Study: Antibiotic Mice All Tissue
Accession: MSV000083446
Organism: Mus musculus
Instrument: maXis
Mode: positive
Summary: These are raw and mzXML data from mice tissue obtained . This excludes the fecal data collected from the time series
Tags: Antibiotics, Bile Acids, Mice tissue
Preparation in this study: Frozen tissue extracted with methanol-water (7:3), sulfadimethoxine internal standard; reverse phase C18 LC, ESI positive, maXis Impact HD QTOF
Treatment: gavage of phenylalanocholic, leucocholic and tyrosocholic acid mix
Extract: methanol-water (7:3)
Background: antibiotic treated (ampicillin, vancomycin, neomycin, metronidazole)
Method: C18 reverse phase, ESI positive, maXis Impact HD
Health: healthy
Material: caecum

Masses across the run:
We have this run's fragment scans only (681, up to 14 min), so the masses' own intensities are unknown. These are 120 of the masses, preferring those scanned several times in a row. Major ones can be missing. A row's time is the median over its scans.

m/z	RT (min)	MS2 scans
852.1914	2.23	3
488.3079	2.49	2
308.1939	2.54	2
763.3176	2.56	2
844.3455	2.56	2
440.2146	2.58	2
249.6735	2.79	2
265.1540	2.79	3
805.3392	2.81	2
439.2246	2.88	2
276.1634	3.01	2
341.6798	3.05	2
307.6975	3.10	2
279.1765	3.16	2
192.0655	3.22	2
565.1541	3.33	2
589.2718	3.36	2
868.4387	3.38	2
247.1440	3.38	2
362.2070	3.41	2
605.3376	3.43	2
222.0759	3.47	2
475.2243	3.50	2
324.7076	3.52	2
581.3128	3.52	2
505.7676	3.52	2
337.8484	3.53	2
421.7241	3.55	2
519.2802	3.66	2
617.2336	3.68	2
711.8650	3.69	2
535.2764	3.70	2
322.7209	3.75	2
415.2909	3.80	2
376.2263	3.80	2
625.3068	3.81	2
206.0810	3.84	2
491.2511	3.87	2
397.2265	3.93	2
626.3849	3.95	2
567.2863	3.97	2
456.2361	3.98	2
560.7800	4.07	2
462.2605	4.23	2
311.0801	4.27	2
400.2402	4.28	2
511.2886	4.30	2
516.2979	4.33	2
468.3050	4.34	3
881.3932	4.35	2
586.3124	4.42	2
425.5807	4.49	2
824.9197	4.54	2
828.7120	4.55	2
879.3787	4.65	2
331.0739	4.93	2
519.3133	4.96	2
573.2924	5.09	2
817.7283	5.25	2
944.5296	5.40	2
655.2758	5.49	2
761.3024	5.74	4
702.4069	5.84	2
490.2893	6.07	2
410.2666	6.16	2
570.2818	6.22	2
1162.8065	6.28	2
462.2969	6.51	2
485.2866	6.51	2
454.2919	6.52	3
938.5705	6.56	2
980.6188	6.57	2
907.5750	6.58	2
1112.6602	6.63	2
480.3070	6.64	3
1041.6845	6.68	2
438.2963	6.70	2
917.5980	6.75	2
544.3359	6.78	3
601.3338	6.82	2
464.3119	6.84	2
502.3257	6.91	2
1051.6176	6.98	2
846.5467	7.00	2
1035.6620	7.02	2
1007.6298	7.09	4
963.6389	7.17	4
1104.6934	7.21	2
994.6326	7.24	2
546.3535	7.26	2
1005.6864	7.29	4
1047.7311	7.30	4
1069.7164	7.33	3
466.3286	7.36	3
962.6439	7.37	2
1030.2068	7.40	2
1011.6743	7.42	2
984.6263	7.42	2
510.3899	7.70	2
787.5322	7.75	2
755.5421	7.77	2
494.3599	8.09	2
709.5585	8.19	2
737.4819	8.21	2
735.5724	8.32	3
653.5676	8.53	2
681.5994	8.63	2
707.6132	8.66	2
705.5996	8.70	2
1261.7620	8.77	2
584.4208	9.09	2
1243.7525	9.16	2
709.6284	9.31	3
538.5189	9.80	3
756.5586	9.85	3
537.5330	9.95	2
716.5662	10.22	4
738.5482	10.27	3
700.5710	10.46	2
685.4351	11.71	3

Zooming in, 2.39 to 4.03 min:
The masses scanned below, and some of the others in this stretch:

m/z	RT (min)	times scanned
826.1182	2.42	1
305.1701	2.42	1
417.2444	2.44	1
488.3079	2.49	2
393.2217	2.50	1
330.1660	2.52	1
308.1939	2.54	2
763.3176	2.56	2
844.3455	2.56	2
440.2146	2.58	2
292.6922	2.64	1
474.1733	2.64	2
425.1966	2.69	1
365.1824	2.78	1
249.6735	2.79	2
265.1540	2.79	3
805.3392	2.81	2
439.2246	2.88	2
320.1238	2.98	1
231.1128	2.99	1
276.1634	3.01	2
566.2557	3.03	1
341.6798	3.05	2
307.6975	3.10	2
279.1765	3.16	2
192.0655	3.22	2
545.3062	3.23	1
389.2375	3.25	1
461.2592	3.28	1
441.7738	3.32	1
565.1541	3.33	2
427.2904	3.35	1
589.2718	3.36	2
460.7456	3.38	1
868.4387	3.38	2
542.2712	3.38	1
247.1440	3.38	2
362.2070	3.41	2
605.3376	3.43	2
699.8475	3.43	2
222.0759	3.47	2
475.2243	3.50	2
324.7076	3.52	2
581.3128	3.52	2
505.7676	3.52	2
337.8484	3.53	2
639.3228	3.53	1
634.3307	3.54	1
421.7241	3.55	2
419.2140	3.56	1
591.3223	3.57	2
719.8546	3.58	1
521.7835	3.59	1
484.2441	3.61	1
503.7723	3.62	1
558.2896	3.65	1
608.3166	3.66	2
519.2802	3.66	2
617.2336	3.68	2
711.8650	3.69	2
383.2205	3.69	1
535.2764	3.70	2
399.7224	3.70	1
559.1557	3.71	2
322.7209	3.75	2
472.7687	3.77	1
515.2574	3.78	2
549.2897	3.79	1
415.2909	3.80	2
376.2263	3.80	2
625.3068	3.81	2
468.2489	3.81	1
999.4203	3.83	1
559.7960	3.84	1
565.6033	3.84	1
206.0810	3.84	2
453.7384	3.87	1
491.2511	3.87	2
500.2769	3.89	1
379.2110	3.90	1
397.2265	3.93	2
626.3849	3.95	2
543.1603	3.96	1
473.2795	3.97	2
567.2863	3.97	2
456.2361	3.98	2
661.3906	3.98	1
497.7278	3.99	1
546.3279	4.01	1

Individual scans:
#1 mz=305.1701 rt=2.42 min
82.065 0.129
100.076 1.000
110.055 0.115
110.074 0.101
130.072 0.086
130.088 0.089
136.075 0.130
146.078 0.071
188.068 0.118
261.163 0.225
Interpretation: By mass alone: 100.076 C5H10NO+, 82.065 C5H8N+.

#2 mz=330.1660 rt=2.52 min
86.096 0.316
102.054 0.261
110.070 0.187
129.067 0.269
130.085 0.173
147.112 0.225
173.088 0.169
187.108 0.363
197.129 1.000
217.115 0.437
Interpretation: By mass alone: 147.112 C6H15N2O2+, 86.096 C5H12N+. Often a marker: 86.096 (leucine or isoleucine immonium); isomers are possible.

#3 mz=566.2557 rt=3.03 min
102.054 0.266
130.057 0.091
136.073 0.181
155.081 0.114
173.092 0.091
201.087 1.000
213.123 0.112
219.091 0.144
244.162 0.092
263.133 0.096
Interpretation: By mass alone: 102.054 C4H8NO2+.

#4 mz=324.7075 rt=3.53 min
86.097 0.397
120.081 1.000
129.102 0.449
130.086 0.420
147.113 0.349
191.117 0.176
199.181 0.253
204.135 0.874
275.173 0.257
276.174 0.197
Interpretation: By mass alone: 120.081 C8H10N+, 86.097 C5H12N+. Often a marker: 120.081 (phenylalanine immonium), 86.097 (leucine or isoleucine immonium); isomers are possible.

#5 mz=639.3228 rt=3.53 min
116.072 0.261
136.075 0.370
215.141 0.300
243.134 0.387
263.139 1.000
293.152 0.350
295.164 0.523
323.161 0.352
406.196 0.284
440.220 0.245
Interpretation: Tentative composition C30H47N4O11+. This scan alone may not settle the call.
Structure candidates for C30H46N4O11 [M+H]+, most likely first:
CC(C)CC(NC(=O)C(NCC(=O)C(O)C(O)C(O)CO)C(C)O)C(=O)NC(Cc1ccccc1)C(=O)N1CCCC1C(=O)O (in silico): 0.07
CCC(C)C(NC(=O)C(NCC(=O)C(O)C(O)C(O)CO)C(C)O)C(=O)NC(Cc1ccccc1)C(=O)N1CCCC1C(=O)O (in silico): 0.04
something else: 0.89
Annotated peaks:
440.220 C26H32O6+•
406.196 C20H28N3O6+
323.161 C16H23N2O5+
295.164 C15H23N2O4+
263.139 C14H19N2O3+
243.134 C11H19N2O4+
215.141 C13H17N3+•
136.075 C8H10NO+

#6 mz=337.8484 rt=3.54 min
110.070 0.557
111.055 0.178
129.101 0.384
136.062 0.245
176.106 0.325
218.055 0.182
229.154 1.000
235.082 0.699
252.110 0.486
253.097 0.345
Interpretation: By mass alone: 111.055 C5H7N2O+, 110.070 C5H8N3+. Often a marker: 110.070 (histidine immonium); isomers are possible.

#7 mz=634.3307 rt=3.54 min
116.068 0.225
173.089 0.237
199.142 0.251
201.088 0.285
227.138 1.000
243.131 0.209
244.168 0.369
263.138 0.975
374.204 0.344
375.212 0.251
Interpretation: Not annotated.

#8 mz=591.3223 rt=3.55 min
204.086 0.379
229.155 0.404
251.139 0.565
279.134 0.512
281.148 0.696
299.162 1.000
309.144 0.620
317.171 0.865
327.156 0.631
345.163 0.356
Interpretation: C26H47N4O11+; most likely C26H46N4O11 as [M+H]+. No structure assigned.
Annotated peaks:
327.156 C15H23N2O6+
317.171 C14H25N2O6+
309.144 C15H21N2O5+
299.162 C17H21N3O2+•
281.148 C14H21N2O4+
279.134 C14H19N2O4+
251.139 C13H19N2O3+
229.155 C11H21N2O3+
204.086 C8H14NO5+

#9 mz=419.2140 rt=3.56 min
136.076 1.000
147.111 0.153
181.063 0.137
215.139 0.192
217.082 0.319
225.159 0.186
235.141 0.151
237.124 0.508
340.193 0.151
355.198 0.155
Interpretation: Neutral losses: CH2O2 + H2O to 355.198. By mass alone: 136.076 C8H10NO+. Often a marker: 136.076 (tyrosine immonium); isomers are possible.

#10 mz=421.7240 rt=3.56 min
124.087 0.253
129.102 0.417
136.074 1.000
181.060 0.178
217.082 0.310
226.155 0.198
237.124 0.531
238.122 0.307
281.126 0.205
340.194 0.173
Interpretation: By mass alone: 129.102 C6H13N2O+.

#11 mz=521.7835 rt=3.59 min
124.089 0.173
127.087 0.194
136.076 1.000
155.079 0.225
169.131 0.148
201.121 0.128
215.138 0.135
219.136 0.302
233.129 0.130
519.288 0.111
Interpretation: By mass alone: 136.076 C8H10NO+, 127.087 C6H11N2O+. Often a marker: 136.076 (tyrosine immonium); isomers are possible.

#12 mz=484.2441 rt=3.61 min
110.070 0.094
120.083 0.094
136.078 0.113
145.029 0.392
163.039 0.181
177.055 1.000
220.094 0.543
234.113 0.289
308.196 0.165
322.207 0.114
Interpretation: Likely Caffeoyl,feruloyl-spermidine, COc1cc(C=CC(=O)NCCCCNCCCNC(=O)C=Cc2ccc(O)c(O)c2)ccc1O or a close isomer (C26H33N3O6, [M+H]+).
Structure candidates for C26H33N3O6 [M+H]+, most likely first:
Caffeoyl,feruloyl-spermidine, COc1cc(C=CC(=O)NCCCCNCCCNC(=O)C=Cc2ccc(O)c(O)c2)ccc1O: 0.18
COc1cc(C=CC(=O)N(CCCCN)CCCNC(=O)C=Cc2ccc(O)c(O)c2)ccc1O (in silico): 0.03
something else: 0.79
Annotated peaks:
308.196 C16H26N3O3+ loss of C10H8O3
234.113 C13H16NO3+
177.055 C10H9O3+
163.039 C9H7O3+
145.029 C9H5O2+

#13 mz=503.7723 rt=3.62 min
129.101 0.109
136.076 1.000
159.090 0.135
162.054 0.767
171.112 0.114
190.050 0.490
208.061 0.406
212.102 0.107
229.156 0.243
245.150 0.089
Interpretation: No annotation.

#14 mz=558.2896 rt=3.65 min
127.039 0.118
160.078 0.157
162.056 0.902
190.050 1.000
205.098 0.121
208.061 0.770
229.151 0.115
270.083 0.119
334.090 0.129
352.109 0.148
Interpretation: By mass alone: 127.039 C6H7O3+.

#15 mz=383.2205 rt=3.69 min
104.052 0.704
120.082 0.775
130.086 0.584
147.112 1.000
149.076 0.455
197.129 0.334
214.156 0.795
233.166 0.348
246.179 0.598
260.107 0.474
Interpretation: By mass alone: 147.112 C6H15N2O2+.

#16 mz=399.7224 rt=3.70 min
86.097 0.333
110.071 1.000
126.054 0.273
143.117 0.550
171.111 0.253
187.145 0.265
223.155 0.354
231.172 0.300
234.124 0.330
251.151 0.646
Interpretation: By mass alone: 110.071 C5H8N3+, 86.097 C5H12N+. Often a marker: 110.071 (histidine immonium), 86.097 (leucine or isoleucine immonium); isomers are possible.

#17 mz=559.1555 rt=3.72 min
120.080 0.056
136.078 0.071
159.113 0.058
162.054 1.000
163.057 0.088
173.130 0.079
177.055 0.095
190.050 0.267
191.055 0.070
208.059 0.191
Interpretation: By mass alone: 120.080 C8H10N+.

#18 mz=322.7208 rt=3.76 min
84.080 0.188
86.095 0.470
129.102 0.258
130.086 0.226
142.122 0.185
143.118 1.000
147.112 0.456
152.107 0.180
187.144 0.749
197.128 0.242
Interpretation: No annotation.

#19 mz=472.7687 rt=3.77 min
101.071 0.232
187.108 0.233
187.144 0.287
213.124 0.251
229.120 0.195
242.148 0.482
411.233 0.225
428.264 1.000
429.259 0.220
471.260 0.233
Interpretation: By mass alone: 101.071 C4H9N2O+.

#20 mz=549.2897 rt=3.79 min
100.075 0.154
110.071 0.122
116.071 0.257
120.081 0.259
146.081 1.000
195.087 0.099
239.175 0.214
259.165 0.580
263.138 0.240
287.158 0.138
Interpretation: Tentative composition C27H41N4O8+.
Annotated peaks:
287.158 C13H23N2O5+
263.138 C14H19N2O3+
259.165 C12H23N2O4+
239.175 C13H23N2O2+
146.081 C6H12NO3+
120.081 C8H10N+
116.071 C5H10NO2+
110.071 C5H8N3+
100.075 C5H10NO+

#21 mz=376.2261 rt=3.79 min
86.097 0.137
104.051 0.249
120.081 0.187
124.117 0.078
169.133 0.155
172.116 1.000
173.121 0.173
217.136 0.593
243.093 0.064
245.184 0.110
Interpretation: Tentative composition C17H34N3O4S+.
Structure candidates for C17H33N3O4S [M+H]+, most likely first:
Met-Leu-Leu, CSCCC(N)C(=O)NC(CC(C)C)C(=O)NC(CC(C)C)C(=O)O: 0.08
Met-Ile-Leu, CCC(C)C(NC(=O)C(N)CCSC)C(=O)NC(CC(C)C)C(=O)O: 0.06
something else: 0.86
Annotated peaks:
245.184 C12H25N2O3+ loss of C5H9NOS
217.136 C10H21N2OS+ loss of C7H13NO3
172.116 C9H18NS+
169.133 C9H17N2O+
120.081 C8H10N+
86.097 C5H12N+

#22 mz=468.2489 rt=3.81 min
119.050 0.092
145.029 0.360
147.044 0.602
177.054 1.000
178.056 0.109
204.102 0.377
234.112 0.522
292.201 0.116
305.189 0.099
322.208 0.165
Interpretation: [M+H]+ of C26H33N3O5; a weak lead is COc1cc(C=CC(=O)NCCCCN(CCCN)C(=O)C=Cc2ccc(O)cc2)ccc1O or something close to it.
Structure candidates for C26H33N3O5 [M+H]+, most likely first:
COc1cc(C=CC(=O)NCCCCN(CCCN)C(=O)C=Cc2ccc(O)cc2)ccc1O: 0.12
COc1cc(C=CC(=O)NCCCCNCCCNC(=O)C=Cc2ccc(O)cc2)ccc1O: 0.11
COc1cc(C=CC(=O)N(CCCCN)CCCNC(=O)C=Cc2ccc(O)cc2)ccc1O: 0.10
COc1cc(C=CC(=O)NCCCNCCCCNC(=O)C=Cc2ccc(O)cc2)ccc1O: 0.05
something else: 0.62
Annotated peaks:
305.189 C22H25O+ loss of C4H9N3O4
292.201 C16H26N3O2+ loss of C10H8O3
234.112 C13H16NO3+
204.102 C12H14NO2+
177.054 C10H9O3+
147.044 C9H7O2+
145.029 C9H5O2+

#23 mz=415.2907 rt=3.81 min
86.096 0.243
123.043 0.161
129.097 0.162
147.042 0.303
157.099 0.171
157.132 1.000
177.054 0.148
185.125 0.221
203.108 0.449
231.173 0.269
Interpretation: C20H39N4O5+; most likely C20H38N4O5 as [M+H]+. No structure assigned. This scan alone may not settle the call.
Annotated peaks:
177.054 C10H9O3+
157.132 C8H17N2O+
147.042 C7H5N3O+•
123.043 C7H7O2+
86.096 C5H12N+

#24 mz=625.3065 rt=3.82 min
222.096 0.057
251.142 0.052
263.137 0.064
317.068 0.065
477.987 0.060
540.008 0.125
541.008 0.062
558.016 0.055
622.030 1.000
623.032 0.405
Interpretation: Tentative composition C29H45N4O11+. This scan alone may not settle the call. Some main peaks are unassigned, so the spectrum may be mixed.

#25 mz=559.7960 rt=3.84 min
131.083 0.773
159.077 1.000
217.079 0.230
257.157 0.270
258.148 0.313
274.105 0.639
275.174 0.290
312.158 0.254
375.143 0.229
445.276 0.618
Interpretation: Not annotated.

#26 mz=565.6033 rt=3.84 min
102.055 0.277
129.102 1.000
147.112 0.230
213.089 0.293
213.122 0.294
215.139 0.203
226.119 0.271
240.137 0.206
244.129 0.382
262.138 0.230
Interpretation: By mass alone: 147.112 C6H15N2O2+, 102.055 C4H8NO2+.

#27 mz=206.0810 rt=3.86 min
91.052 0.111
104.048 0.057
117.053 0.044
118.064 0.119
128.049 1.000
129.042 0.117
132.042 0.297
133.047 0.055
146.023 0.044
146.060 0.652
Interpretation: [M+H]+ of C11H11NO3; best candidate, uncertain: Methyl oxindole-3-acetate, COC(=O)CC1C(=O)Nc2ccccc21.
Structure candidates for C11H11NO3 [M+H]+, most likely first:
Methyl oxindole-3-acetate, COC(=O)CC1C(=O)Nc2ccccc21: 0.65
2-(4-oxo-2,3-dihydro-1H-quinolin-2-yl)acetic acid, O=C(O)CC1CC(=O)c2ccccc2N1: 0.04
something else: 0.31
Annotated peaks:
146.060 C9H8NO+ loss of C2H4O2
128.049 C9H6N+ loss of C2H6O3
118.064 C8H8N+ loss of C3H4O3

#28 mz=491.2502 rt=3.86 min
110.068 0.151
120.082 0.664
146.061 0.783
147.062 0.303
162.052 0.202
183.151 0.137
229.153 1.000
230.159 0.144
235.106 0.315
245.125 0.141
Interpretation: Tentative composition C24H35N4O7+. This scan alone may not settle the call.
Annotated peaks:
229.153 C11H21N2O3+

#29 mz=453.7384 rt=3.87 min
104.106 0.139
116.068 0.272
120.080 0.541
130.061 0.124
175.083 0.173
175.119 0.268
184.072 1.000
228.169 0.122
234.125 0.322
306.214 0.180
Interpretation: By mass alone: 120.080 C8H10N+. Often a marker: 120.080 (phenylalanine immonium); isomers are possible.

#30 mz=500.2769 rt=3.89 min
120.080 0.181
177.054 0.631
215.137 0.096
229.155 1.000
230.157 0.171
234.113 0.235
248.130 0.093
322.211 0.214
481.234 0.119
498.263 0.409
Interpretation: Tentative composition C27H38N3O6+. This scan alone may not settle the call.
Annotated peaks:
322.211 C17H28N3O3+ loss of C10H10O3
234.113 C13H16NO3+
229.155 C11H21N2O3+
177.054 C10H9O3+
120.080 C8H10N+

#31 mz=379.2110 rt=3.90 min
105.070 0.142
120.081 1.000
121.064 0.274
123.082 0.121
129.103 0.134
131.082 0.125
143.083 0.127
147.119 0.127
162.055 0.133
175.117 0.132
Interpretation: By mass alone: 120.081 C8H10N+, 105.070 C8H9+. Often a marker: 120.081 (phenylalanine immonium); isomers are possible.

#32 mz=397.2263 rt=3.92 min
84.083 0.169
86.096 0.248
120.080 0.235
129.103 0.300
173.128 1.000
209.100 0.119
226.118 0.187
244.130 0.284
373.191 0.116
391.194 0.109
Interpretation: By mass alone: 129.103 C6H13N2O+, 120.080 C8H10N+, 86.096 C5H12N+. Often a marker: 120.080 (phenylalanine immonium), 86.096 (leucine or isoleucine immonium); isomers are possible.

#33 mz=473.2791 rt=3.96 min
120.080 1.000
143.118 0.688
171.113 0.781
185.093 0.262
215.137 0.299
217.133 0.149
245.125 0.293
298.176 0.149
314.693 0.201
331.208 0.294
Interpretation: By mass alone: 120.080 C8H10N+. Often a marker: 120.080 (phenylalanine immonium); isomers are possible.

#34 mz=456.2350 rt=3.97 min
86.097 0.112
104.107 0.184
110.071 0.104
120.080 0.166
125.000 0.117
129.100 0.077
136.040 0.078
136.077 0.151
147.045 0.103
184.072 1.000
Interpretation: Tentative composition C19H39NO9P+. Class: Glycerophospholipids.
Annotated peaks:
184.072 C5H15NO4P+
147.045 C9H7O2+
136.040 C7H6NO2+
125.000 C2H6O4P+
120.080 C8H10N+
104.107 C5H14NO+

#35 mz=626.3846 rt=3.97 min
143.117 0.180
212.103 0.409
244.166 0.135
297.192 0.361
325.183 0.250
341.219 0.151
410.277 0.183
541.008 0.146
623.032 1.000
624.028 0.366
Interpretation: Composition C29H52N7O8+; not identified further. Class: Polypeptides. This scan alone may not settle the call.
Annotated peaks:
325.183 C10H25N6O6+
244.166 C11H22N3O3+
212.103 C9H14N3O3+
143.117 C7H15N2O+

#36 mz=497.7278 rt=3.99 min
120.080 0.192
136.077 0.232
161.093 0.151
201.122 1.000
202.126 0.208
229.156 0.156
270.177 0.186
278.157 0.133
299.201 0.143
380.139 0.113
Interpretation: By mass alone: 120.080 C8H10N+. Often a marker: 120.080 (phenylalanine immonium); isomers are possible.

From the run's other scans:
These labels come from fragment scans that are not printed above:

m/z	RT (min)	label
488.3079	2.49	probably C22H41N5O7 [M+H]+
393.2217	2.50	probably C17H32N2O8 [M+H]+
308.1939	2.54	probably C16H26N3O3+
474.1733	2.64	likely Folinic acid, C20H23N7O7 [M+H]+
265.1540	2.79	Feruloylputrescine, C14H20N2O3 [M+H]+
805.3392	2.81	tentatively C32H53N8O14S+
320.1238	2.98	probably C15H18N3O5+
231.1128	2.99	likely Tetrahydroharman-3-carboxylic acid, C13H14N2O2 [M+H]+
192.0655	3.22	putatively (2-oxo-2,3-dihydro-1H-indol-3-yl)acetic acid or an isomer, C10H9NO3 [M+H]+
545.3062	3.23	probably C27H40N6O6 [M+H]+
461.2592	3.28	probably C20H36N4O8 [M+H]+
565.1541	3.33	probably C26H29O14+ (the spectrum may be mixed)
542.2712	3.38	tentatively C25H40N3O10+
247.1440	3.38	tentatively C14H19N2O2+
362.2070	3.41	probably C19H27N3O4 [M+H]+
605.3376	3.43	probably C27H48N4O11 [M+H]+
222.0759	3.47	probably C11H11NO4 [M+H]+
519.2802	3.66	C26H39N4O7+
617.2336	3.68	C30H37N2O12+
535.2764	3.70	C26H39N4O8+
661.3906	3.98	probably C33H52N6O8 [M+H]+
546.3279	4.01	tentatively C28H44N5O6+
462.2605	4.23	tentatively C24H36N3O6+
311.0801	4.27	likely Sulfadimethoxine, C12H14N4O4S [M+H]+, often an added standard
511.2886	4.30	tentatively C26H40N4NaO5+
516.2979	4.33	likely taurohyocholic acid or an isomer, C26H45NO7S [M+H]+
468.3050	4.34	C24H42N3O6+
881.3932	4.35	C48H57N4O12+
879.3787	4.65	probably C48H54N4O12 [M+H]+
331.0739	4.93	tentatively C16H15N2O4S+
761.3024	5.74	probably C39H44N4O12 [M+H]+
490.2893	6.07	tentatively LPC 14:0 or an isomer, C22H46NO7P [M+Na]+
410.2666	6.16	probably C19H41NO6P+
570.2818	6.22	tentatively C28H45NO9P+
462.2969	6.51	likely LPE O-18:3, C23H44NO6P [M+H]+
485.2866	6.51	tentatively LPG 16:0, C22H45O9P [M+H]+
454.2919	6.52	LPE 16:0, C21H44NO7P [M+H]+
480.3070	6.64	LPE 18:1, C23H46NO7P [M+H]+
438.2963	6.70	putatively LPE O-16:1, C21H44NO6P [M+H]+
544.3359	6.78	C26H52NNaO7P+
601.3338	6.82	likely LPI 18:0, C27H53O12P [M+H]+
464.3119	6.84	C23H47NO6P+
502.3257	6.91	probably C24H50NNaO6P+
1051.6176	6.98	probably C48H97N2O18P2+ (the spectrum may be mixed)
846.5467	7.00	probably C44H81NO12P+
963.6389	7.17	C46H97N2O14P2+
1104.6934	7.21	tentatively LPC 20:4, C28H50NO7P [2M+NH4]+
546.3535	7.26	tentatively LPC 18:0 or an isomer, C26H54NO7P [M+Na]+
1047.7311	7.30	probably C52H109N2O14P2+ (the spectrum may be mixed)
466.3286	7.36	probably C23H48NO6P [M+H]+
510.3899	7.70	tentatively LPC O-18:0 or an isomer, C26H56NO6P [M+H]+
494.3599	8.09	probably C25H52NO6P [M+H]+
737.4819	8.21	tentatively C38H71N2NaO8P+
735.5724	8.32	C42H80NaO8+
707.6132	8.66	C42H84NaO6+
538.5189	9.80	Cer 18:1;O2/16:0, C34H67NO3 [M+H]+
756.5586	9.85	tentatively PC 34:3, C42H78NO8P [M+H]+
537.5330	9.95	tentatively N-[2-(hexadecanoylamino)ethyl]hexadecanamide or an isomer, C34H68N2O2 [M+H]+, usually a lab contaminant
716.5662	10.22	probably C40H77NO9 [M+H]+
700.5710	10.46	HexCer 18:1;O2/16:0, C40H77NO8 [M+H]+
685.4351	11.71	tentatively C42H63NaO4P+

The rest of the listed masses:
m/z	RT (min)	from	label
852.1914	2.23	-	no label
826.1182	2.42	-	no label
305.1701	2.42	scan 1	no label
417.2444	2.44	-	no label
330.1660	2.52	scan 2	no label
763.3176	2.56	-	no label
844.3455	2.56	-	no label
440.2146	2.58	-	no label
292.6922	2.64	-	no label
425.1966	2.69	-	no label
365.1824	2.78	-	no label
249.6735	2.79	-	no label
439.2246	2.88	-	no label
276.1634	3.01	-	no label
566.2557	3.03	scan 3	no label
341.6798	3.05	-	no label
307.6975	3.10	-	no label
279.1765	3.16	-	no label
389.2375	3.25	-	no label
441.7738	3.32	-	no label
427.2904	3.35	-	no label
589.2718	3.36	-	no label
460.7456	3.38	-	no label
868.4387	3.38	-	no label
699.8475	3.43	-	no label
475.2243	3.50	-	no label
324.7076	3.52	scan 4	no label
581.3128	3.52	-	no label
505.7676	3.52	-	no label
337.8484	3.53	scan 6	no label
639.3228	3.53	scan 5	tentatively C30H47N4O11+
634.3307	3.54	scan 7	no label
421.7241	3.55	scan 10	no label
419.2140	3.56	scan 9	no label
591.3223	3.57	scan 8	probably C26H46N4O11 [M+H]+
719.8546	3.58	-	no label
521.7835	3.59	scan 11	no label
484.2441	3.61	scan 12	likely Caffeoyl,feruloyl-spermidine or an isomer, C26H33N3O6 [M+H]+
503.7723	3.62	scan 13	no label
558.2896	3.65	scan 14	no label
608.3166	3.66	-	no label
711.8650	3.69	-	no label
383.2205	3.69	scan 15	no label
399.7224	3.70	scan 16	no label
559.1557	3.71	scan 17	no label
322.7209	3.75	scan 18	no label
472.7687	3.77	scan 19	no label
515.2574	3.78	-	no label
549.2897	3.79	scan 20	tentatively C27H41N4O8+
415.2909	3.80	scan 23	probably C20H38N4O5 [M+H]+
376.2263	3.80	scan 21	tentatively C17H34N3O4S+
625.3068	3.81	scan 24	tentatively C29H45N4O11+ (the spectrum may be mixed)
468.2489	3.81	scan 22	tentatively COc1cc(C=CC(=O)NCCCCN(CCCN)C(=O)C=Cc2ccc(O)cc2)ccc1O or an isomer, C26H33N3O5 [M+H]+
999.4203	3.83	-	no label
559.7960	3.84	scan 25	no label
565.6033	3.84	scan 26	no label
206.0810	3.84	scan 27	tentatively Methyl oxindole-3-acetate, C11H11NO3 [M+H]+
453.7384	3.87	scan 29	no label
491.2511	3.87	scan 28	tentatively C24H35N4O7+
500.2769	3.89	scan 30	tentatively C27H38N3O6+
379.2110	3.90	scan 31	no label
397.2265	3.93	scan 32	no label
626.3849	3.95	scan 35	probably C29H52N7O8+
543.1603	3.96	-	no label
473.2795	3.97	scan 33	no label
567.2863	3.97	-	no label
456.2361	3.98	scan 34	tentatively C19H39NO9P+
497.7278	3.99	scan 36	no label
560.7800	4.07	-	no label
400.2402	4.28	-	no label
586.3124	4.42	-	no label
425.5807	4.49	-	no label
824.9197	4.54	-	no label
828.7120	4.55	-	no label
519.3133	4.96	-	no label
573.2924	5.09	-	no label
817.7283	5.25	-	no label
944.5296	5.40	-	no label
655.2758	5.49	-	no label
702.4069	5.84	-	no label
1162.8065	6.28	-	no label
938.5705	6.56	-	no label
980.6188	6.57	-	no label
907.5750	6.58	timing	probably [2M+H]+ of the molecule that gives 454.2919 (LPE 16:0)
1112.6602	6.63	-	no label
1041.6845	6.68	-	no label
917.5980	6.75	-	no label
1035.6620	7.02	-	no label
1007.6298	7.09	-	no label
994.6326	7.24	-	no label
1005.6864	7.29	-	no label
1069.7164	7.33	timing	probably [2M+Na]+ of the molecule that gives 546.3535 (tentatively LPC 18:0 or an isomer)
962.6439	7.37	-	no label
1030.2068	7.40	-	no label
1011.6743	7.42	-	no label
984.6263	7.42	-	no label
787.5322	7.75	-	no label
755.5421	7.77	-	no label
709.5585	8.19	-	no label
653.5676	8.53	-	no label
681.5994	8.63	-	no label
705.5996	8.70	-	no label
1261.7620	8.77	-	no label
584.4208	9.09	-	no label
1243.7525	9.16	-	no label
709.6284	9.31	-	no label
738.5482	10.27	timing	probably [M+Na]+ of the molecule that gives 716.5662 (C40H77NO9)

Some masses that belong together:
- At 6.52 min, 2 masses probably come from one molecule, LPE 16:0 (C21H44NO7P): 454.2919 [M+H]+ and 907.5750 [2M+H]+.
- At 7.26 min, 2 masses probably come from one molecule, tentatively LPC 18:0 or an isomer (C26H54NO7P): 546.3535 [M+Na]+ and 1069.7164 [2M+Na]+.
- At 10.22 min, 2 masses probably come from one molecule, C40H77NO9: 716.5662 [M+H]+ and 738.5482 [M+Na]+.